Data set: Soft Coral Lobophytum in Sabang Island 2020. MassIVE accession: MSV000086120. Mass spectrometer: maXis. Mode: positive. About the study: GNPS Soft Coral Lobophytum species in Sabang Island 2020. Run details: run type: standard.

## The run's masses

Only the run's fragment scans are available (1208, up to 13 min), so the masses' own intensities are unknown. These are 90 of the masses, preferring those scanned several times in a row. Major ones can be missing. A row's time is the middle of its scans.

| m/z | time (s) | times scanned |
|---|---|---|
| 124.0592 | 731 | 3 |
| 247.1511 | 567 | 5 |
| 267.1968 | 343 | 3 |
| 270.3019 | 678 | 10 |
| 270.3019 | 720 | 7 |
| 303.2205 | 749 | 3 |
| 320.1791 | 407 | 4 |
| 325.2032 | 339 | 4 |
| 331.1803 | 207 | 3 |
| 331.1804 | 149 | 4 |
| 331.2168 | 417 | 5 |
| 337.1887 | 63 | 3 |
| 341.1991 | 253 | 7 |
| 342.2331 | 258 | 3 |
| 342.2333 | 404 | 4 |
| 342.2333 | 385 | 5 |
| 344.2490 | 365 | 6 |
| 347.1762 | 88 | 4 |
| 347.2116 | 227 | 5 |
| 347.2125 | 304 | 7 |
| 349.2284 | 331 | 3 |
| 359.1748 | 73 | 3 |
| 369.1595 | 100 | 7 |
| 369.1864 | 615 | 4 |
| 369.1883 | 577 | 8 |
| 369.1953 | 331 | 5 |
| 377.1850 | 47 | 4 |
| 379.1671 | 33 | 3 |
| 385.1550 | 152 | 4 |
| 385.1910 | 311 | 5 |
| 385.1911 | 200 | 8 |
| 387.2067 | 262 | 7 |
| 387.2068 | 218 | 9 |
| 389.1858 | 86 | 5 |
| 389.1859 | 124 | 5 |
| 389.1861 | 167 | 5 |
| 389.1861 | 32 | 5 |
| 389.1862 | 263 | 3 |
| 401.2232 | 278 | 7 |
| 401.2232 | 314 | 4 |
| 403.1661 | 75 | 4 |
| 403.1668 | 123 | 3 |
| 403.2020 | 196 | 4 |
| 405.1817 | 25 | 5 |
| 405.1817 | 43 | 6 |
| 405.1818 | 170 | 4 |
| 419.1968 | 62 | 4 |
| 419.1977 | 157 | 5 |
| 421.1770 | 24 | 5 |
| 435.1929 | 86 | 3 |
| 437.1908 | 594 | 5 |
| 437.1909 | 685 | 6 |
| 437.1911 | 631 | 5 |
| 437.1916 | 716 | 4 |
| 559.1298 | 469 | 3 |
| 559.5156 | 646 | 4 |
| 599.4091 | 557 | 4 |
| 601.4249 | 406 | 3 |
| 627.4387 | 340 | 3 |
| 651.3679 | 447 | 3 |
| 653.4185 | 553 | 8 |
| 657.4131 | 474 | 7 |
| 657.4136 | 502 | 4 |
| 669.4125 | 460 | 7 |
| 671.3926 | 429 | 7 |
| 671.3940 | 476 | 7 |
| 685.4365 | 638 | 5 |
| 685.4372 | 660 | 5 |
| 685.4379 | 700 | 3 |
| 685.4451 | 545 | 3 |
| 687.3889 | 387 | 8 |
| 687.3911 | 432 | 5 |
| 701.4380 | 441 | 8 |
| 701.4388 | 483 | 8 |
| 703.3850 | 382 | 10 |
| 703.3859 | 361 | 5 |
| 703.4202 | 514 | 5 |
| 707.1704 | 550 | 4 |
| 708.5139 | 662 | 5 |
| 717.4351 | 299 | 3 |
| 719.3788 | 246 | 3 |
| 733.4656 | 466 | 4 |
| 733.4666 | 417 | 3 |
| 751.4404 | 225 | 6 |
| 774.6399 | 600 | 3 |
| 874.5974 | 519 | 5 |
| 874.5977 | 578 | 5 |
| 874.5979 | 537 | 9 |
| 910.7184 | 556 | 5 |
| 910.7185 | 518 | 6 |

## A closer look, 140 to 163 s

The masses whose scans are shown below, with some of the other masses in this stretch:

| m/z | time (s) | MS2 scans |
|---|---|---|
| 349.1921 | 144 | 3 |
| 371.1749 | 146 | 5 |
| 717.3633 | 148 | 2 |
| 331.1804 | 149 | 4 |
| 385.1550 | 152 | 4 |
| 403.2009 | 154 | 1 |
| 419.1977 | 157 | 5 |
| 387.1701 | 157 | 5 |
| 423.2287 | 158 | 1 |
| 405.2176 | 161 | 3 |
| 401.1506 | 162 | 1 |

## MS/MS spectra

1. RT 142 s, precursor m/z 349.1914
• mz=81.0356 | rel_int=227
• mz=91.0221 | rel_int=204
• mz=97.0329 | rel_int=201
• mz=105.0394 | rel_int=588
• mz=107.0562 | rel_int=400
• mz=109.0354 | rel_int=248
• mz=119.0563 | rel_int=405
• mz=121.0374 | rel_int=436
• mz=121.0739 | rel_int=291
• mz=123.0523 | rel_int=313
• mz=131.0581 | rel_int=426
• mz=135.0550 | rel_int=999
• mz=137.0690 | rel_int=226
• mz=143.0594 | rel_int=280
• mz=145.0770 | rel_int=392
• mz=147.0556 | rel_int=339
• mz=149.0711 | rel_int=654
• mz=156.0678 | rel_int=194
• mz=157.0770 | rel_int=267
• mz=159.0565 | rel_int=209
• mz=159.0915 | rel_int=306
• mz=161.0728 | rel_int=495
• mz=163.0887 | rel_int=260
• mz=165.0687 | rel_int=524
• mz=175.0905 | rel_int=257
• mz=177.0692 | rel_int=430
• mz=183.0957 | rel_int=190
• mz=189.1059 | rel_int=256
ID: Low-mass fragments fit 159.0915 C10H11N2+, 135.0550 C7H7N2O+. Possible markers: 159.0915 (tryptophan immonium).

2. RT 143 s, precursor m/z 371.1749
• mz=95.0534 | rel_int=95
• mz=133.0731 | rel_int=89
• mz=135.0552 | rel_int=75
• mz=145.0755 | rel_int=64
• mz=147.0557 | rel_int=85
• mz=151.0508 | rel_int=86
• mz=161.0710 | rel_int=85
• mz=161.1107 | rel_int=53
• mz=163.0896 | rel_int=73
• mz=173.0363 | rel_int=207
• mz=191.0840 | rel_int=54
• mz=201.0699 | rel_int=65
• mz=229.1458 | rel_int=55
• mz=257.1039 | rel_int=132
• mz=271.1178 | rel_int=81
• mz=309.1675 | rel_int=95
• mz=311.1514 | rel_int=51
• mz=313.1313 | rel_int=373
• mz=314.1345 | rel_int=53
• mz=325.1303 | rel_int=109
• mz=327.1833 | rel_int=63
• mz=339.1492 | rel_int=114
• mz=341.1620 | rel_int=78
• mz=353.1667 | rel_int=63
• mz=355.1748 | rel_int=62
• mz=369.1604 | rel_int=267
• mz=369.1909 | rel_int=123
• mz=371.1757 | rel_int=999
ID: Losses from the precursor: CH4O to 339.1492, CO2 to 327.1833. Low-mass fragments fit 145.0755 C9H9N2+.

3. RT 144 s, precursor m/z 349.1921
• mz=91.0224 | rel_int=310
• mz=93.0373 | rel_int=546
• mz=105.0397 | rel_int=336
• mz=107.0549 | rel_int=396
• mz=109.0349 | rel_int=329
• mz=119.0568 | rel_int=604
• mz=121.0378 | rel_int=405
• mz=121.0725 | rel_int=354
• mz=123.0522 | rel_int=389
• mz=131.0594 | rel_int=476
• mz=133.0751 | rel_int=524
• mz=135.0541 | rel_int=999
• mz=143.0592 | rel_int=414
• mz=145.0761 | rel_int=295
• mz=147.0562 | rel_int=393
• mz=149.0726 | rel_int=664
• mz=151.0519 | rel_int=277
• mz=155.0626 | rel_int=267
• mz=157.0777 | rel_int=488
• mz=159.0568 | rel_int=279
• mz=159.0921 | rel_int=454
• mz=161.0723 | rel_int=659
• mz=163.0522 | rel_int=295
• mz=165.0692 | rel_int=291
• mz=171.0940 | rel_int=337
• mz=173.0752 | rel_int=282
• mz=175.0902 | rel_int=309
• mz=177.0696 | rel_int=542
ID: Low-mass fragments fit 159.0921 C10H11N2+, 145.0761 C9H9N2+. Possible markers: 159.0921 (tryptophan immonium).

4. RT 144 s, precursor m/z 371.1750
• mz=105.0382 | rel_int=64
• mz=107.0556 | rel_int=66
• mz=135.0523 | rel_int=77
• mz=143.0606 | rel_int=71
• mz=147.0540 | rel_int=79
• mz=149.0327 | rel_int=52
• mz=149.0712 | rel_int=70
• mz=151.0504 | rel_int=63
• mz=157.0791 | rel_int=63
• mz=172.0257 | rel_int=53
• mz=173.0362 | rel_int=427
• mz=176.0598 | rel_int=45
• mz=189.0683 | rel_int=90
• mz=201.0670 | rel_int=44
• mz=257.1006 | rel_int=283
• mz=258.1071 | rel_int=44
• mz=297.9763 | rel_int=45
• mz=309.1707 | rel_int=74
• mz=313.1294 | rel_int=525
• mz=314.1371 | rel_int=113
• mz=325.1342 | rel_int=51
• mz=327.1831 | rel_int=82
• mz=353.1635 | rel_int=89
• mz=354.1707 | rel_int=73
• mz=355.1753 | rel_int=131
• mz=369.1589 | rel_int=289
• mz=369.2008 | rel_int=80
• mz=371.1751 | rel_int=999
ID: Losses from the precursor: H2O to 353.1635. Low-mass fragments fit 143.0606 C9H7N2+.

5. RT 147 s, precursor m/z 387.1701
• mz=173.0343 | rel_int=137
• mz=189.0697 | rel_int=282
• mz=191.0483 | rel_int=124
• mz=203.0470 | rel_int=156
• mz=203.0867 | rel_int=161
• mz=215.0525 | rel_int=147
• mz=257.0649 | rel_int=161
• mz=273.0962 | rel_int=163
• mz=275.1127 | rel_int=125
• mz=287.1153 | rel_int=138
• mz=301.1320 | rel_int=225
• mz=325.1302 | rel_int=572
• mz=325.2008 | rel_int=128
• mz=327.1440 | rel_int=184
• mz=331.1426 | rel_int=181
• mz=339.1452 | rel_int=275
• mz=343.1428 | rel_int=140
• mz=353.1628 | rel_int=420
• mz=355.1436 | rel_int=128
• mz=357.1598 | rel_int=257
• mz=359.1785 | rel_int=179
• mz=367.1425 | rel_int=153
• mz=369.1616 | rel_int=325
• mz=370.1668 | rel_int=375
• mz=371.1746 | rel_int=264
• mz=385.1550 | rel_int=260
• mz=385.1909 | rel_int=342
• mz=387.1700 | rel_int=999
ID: Losses from the precursor: CH2O to 357.1598, CH4O to 355.1436.

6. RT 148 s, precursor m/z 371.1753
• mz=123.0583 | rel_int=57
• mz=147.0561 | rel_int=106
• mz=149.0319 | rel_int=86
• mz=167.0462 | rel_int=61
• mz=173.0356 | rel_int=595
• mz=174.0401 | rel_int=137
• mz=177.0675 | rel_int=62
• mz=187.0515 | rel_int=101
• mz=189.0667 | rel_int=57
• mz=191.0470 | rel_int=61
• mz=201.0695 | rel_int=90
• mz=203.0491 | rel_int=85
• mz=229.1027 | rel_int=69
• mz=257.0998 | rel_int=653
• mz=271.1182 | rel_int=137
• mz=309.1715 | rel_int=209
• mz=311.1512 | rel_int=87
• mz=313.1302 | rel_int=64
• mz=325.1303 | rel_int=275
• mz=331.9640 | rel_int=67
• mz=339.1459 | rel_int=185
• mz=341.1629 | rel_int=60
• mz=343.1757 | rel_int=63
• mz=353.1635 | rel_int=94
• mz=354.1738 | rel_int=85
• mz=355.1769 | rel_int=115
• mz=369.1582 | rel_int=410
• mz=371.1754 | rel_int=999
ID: Losses from the precursor: H2O to 353.1635.

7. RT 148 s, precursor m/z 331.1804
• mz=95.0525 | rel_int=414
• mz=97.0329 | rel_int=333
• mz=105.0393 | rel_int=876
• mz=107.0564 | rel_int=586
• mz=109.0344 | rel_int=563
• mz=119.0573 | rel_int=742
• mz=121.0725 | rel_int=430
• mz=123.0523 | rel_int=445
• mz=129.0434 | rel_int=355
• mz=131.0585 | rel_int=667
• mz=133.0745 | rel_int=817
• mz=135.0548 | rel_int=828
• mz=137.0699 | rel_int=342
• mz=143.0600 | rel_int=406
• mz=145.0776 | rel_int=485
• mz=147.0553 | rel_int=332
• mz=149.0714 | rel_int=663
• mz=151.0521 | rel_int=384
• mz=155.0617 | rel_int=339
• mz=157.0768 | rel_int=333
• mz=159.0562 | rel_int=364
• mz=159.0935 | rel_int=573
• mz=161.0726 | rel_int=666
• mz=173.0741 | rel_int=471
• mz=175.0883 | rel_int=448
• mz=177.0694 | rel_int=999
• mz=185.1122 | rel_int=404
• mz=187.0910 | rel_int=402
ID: Low-mass fragments fit 143.0600 C9H7N2+, 135.0548 C7H7N2O+.

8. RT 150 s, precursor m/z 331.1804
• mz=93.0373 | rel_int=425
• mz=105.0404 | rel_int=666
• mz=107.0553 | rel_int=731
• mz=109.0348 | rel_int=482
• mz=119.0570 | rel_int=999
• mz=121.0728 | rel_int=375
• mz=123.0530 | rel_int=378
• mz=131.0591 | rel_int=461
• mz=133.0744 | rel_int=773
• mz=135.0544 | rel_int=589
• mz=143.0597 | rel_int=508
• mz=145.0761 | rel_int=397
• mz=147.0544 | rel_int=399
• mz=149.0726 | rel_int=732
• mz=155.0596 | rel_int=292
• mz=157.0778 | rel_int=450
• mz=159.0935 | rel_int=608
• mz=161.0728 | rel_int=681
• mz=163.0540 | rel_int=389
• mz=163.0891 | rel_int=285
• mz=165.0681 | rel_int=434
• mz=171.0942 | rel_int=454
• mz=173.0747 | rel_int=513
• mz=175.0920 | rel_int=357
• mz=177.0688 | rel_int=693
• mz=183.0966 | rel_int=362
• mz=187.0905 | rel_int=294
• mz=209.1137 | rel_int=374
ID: Low-mass fragments fit 145.0761 C9H9N2+.

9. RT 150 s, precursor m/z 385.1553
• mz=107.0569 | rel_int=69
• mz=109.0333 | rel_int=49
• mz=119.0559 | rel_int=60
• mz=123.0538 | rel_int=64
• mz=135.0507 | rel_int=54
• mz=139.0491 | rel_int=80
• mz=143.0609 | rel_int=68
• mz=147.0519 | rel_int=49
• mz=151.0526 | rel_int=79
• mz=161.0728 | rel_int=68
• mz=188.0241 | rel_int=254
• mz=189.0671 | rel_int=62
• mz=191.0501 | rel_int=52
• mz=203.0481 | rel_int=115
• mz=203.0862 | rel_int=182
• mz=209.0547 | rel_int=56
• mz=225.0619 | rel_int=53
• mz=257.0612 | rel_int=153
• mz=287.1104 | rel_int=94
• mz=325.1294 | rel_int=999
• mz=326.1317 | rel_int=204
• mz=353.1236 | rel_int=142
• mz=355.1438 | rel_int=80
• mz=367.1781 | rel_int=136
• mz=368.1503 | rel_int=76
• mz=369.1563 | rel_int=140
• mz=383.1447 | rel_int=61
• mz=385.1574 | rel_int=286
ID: Ion formula probably C24H21N2O3+.

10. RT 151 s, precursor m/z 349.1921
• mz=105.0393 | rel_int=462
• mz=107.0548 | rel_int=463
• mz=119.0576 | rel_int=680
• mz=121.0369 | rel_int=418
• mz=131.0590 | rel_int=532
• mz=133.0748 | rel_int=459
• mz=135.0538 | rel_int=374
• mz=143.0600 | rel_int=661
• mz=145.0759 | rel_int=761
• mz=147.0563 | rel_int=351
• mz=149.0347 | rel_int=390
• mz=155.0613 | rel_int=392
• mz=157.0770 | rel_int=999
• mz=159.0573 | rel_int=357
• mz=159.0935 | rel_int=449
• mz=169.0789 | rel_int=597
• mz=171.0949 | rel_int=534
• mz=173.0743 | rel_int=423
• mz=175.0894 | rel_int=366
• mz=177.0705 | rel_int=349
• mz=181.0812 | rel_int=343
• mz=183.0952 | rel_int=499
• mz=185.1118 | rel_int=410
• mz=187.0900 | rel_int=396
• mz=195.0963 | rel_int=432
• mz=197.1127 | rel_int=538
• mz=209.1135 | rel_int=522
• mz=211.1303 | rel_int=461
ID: Low-mass fragments fit 145.0759 C9H9N2+, 143.0600 C9H7N2+.

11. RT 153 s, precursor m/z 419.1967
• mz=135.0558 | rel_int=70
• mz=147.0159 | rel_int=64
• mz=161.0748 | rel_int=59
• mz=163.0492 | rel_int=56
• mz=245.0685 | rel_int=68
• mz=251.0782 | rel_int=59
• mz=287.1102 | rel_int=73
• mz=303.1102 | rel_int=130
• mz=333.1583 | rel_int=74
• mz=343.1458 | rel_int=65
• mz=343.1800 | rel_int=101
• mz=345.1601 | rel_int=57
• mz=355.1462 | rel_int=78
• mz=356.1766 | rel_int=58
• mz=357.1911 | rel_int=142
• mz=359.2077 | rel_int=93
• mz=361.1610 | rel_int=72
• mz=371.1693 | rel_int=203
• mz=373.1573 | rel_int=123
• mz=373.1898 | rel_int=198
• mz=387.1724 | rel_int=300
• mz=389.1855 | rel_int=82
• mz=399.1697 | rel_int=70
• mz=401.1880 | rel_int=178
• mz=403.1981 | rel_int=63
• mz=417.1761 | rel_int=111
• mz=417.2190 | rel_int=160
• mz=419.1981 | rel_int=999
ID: Losses from the precursor: CH2O to 389.1855, CH2O2 to 373.1898.

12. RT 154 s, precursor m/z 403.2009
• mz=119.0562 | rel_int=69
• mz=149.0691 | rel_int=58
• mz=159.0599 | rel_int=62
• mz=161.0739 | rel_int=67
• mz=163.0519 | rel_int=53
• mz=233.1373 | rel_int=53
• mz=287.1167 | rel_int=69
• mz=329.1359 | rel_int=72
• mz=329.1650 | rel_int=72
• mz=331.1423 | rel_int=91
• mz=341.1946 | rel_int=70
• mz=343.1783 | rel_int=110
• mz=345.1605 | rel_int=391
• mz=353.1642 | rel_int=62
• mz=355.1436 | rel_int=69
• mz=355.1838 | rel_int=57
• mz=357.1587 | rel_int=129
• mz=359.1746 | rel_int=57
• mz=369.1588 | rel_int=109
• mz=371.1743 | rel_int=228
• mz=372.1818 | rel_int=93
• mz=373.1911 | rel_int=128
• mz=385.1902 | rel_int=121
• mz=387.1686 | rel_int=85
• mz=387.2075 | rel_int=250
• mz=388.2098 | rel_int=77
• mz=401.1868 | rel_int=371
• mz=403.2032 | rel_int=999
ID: Losses from the precursor: H2O to 385.1902, CH4O to 371.1743, C2H6O to 357.1587, C2H4O2 to 343.1783.

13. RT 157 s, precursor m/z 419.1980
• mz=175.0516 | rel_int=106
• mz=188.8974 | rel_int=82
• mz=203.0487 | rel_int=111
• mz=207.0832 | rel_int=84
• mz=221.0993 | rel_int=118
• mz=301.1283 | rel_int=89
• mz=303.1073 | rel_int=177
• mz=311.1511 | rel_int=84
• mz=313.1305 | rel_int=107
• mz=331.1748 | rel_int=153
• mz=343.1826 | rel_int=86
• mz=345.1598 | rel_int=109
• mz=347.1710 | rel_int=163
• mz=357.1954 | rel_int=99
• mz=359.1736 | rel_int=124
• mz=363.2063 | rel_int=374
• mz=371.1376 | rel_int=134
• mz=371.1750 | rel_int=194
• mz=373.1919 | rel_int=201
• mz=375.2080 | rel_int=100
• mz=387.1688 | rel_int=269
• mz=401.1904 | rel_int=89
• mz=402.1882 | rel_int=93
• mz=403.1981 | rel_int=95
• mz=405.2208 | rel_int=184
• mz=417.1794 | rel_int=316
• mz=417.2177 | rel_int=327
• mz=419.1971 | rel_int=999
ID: Losses from the precursor: CO2 to 375.2080, CH2O2 to 373.1919.

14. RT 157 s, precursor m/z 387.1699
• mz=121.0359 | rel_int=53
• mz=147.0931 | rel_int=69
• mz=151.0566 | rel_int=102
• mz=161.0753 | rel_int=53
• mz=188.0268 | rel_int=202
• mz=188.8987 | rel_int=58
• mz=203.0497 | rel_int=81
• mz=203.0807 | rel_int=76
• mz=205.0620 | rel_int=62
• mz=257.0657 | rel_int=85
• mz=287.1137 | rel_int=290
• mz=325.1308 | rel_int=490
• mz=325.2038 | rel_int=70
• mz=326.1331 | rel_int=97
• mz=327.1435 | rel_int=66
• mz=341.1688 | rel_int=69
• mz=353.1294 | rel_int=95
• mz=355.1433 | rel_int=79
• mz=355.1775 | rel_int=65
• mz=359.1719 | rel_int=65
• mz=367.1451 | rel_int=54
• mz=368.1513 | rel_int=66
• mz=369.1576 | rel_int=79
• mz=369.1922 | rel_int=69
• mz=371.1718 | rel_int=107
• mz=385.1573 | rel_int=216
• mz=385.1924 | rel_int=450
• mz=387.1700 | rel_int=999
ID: Losses from the precursor: H2O to 369.1576, CH4O to 355.1433.

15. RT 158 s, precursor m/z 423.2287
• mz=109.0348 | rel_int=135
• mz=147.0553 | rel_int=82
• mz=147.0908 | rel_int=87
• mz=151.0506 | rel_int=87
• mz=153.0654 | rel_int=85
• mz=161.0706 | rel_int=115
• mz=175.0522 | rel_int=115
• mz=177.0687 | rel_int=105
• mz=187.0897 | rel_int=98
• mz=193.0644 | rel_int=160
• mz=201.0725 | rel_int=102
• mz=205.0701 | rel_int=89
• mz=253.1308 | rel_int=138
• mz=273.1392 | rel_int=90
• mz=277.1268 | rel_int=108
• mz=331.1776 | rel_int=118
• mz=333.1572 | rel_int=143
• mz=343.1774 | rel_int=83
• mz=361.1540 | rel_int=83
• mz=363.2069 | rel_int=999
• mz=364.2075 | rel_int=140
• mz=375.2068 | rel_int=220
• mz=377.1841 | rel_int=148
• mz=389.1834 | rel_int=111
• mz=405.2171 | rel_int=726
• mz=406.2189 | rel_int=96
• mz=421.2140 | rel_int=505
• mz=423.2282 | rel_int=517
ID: C25H31N2O4+; most likely C25H30N2O4 as [M+H]+. No structure assigned.
Peak formulas, by exact mass: 147.0553 C8H7N2O+; 147.0908 C9H11N2+; 151.0506 C7H7N2O2+; 153.0654 C7H9N2O2+; 193.0644 C14H9O+; 253.1308 C13H19NO4+•; 273.1392 C19H17N2+; 331.1776 C19H25NO4+•; 361.1540 C22H21N2O3+; 363.2069 C23H27N2O2+; 375.2068 C24H27N2O2+; 405.2171 C25H29N2O3+; 423.2282 C25H31N2O4+ (precursor)

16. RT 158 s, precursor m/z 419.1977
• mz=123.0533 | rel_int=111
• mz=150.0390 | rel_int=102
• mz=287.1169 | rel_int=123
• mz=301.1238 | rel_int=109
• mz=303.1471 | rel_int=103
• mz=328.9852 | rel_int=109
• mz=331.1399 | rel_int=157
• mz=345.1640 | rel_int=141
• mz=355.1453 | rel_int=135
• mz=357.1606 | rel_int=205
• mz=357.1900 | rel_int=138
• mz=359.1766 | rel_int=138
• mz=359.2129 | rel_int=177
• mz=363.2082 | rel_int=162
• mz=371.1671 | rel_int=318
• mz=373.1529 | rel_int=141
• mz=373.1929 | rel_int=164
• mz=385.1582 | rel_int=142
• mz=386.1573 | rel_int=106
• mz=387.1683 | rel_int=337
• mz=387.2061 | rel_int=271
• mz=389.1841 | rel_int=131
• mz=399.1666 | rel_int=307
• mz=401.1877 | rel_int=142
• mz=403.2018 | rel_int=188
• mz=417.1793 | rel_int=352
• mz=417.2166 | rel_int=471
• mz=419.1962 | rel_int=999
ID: Losses from the precursor: C2H4O2 to 359.1766.

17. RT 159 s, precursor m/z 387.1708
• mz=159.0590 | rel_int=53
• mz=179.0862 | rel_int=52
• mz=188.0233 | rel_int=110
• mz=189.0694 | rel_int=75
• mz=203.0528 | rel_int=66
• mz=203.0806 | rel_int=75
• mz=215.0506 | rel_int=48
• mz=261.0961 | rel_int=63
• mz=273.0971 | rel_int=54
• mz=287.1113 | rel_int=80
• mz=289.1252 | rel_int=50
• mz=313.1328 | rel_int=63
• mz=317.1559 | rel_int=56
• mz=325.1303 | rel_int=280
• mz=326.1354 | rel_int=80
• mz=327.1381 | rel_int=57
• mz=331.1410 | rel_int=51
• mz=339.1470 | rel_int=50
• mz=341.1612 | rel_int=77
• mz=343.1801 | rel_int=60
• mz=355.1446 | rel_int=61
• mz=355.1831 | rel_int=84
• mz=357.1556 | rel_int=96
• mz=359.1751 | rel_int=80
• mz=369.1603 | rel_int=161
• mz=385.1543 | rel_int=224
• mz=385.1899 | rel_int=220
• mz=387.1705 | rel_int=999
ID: Ion formula probably C24H23N2O3+. Another ion of the same compound would help confirm this.

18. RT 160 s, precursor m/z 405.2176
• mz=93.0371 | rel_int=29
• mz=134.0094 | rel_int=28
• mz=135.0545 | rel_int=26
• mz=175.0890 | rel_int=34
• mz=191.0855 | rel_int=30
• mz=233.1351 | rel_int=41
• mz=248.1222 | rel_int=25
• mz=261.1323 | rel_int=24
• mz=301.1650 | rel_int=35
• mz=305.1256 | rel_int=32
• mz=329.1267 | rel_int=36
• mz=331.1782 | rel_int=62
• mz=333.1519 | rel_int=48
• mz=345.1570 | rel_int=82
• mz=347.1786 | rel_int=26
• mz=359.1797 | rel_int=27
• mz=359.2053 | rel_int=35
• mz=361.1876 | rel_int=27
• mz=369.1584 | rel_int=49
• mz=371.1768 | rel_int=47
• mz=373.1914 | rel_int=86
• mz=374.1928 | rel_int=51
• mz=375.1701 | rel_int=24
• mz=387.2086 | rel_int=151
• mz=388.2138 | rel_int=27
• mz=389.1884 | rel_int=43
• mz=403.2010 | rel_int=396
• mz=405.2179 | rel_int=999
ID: Elutes with scan 15, and together they fit one molecule, C25H30N2O4, as [M+H]+ there and [M+H-H2O]+ here. The ion is then C25H29N2O3+.

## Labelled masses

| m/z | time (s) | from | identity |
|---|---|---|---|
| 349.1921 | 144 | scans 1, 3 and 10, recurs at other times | unlabelled (perhaps background, or a peak's tail) |
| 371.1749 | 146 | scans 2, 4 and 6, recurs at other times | unlabelled (perhaps background, or a peak's tail) |
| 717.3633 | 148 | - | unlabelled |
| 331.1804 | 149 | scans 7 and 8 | unlabelled |
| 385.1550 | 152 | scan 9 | tentatively C24H21N2O3+ |
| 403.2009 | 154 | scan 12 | unlabelled |
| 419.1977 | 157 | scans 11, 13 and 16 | unlabelled |
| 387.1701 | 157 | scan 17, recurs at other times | tentatively C24H23N2O3+ (perhaps background, or a peak's tail) |
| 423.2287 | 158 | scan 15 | probably C25H30N2O4 [M+H]+ |
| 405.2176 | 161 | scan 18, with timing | probably [M+H-H2O]+ of the molecule that gives 423.2287 (C25H30N2O4) |
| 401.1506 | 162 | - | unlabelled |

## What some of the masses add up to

- At 158 s, 2 masses probably come from one molecule, C25H30N2O4: 423.2287 [M+H]+ and 405.2176 [M+H-H2O]+.